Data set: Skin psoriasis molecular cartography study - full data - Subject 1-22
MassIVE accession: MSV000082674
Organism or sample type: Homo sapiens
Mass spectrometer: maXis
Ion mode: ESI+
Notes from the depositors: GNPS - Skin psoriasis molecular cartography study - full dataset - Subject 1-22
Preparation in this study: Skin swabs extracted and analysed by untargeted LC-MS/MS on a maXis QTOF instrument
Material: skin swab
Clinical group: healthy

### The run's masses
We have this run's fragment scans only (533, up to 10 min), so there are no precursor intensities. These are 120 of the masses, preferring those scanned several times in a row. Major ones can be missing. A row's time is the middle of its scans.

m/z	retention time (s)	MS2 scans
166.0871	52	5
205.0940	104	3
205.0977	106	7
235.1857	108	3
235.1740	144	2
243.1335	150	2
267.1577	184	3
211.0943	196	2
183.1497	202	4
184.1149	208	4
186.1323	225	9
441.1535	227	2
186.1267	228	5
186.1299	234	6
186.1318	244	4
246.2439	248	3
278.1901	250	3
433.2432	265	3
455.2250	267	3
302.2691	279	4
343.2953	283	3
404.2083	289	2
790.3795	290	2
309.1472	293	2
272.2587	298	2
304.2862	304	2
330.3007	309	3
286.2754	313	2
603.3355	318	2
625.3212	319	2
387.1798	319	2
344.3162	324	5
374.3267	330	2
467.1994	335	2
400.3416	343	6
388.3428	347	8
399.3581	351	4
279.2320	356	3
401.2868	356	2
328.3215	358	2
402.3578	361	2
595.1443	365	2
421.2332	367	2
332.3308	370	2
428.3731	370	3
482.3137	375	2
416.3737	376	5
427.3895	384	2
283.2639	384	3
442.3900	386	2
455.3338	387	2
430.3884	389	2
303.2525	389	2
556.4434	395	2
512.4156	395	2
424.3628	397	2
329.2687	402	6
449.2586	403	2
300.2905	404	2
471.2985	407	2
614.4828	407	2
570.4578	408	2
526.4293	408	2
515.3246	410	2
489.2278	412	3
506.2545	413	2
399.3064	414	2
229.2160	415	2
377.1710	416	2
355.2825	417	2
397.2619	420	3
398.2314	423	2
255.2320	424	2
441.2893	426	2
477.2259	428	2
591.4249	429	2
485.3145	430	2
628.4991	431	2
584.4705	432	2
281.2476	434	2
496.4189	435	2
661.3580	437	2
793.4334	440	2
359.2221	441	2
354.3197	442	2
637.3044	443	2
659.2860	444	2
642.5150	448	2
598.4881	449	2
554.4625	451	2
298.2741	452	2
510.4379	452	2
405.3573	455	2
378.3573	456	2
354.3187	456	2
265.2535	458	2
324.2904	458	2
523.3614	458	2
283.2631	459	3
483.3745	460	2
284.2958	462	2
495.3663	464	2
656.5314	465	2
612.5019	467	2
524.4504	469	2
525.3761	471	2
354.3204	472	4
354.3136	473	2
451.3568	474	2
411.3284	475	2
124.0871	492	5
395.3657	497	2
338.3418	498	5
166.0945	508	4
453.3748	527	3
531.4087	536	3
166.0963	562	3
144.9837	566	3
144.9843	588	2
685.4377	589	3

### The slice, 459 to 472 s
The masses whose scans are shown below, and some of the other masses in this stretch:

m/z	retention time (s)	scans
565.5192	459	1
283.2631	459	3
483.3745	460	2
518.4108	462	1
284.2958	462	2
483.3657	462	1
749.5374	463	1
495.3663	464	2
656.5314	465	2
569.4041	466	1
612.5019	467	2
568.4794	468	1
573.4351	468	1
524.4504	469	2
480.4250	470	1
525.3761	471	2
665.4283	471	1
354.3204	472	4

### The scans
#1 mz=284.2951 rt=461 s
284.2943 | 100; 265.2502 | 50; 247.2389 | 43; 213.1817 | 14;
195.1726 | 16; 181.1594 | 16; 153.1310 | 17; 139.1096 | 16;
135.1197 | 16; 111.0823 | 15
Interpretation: Best ion formula, uncertain: C18H38NO+. Much of the strong signal is not assigned to this ion.

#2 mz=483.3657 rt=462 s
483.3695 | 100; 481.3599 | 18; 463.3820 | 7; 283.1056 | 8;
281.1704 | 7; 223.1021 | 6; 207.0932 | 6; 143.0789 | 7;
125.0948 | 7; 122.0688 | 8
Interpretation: Best ion formula, uncertain: C28H51O6+. Possibly formed in the source.

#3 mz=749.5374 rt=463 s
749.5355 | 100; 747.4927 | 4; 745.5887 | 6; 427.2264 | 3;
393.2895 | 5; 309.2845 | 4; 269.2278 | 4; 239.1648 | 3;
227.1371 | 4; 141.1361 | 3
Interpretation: Best ion formula, uncertain: C38H78NaO12+. This ion alone may not settle the call.

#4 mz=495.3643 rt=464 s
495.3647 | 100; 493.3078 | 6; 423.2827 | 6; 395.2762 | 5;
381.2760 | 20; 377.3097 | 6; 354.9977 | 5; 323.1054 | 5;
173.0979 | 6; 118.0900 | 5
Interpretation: Best ion formula, uncertain: C27H52NaO6+. This ion alone may not settle the call.

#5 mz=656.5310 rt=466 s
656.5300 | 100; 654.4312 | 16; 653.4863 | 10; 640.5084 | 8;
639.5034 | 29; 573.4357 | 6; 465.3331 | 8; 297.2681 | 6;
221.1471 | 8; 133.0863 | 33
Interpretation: Best ion formula, uncertain: C34H74NO10+. This scan alone may not settle the call.

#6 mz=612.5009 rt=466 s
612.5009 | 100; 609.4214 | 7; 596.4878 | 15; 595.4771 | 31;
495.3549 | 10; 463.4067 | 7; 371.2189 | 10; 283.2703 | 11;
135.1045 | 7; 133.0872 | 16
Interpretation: Best ion formula, uncertain: C32H70NO9+. This scan alone may not settle the call.

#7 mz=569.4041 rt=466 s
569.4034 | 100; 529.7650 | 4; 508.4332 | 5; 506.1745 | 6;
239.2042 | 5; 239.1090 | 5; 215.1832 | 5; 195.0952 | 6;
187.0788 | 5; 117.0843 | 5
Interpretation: Best ion formula, uncertain: C30H58NaO8+. This ion alone may not settle the call.

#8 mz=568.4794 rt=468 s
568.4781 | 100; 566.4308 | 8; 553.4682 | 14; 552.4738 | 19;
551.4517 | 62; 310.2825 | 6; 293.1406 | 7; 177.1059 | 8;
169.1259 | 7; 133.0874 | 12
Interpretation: Tentatively CCCCCCCCCCCCCCCCOCCOCCOCCOCCOCCOCCOCCO or a related isomer (C30H62O8, [M+NH4]+). Class: Organooxygen compounds. This scan alone may not settle the call.
Assigned peaks: m/z 551.4517 C30H63O8+ (NH3 lost); m/z 568.4781 precursor

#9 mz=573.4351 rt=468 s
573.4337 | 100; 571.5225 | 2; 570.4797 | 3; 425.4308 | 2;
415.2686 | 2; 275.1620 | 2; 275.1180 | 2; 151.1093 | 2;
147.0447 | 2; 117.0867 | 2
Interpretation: Elutes with scan 8, and the two masses fit one molecule, C30H62O8, as [M+NH4]+ there and [M+Na]+ here. The ion is then C30H62NaO8+.

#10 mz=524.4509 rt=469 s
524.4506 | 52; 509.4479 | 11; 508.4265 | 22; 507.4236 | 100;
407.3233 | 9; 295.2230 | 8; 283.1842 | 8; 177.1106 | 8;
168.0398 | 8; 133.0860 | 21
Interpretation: Ion C28H62NO7+, likely [M+NH4]+ of C28H58O7; structure open. Class: Organooxygen compounds. This scan alone may not settle the call.
Chance of each structure for C28H58O7 [M+NH4]+: 47% CCCCCCCCCCCCCCCCOCCOCCOCCOCCOCCOCCO; 53% none of these
Assigned peaks: m/z 507.4236 C28H59O7+ (NH3 lost); m/z 524.4506 precursor

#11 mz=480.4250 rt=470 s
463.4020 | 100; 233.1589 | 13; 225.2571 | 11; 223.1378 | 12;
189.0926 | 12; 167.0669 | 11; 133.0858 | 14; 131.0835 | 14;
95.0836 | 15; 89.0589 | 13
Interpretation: Ion C26H58NO6+, likely [M+NH4]+ of C26H54O6; structure open. Class: Organooxygen compounds. This scan alone may not settle the call.
Chance of each structure for C26H54O6 [M+NH4]+: 42% 2-[2-[2-[2-(2-hexadecoxyethoxy)ethoxy]ethoxy]ethoxy]ethanol, CCCCCCCCCCCCCCCCOCCOCCOCCOCCOCCO; 58% none of these
Assigned peaks: m/z 225.2571 C16H33+; m/z 463.4020 C26H55O6+ (NH3 lost)

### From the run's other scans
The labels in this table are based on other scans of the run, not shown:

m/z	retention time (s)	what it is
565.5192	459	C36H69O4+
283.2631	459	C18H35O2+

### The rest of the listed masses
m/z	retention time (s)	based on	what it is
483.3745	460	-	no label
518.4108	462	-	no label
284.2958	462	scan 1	tentatively C18H38NO+ (the spectrum may be mixed)
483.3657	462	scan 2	tentatively C28H51O6+
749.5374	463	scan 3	tentatively C38H78NaO12+
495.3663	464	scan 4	tentatively C27H52NaO6+
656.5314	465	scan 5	tentatively C34H74NO10+, in a PEG-type series, so probably a contaminant
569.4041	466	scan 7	tentatively C30H58NaO8+
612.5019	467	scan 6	tentatively C32H70NO9+, in a PEG-type series, so probably a contaminant
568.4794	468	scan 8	tentatively CCCCCCCCCCCCCCCCOCCOCCOCCOCCOCCOCCOCCO or an isomer, C30H62O8 [M+NH4]+, usually a lab contaminant
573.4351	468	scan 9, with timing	probably [M+Na]+ of the molecule that gives 568.4794 (tentatively CCCCCCCCCCCCCCCCOCCOCCOCCOCCOCCOCCOCCO or an isomer), usually a lab contaminant
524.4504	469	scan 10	probably C28H58O7 [M+NH4]+, in a PEG-type series, so probably a contaminant
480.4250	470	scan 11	probably C26H54O6 [M+NH4]+, in a PEG-type series, so probably a contaminant
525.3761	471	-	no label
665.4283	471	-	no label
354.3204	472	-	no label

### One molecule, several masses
- At 468 s, 2 masses probably come from one molecule, tentatively CCCCCCCCCCCCCCCCOCCOCCOCCOCCOCCOCCOCCO or an isomer (C30H62O8), usually a lab contaminant: 568.4794 [M+NH4]+ and 573.4351 [M+Na]+.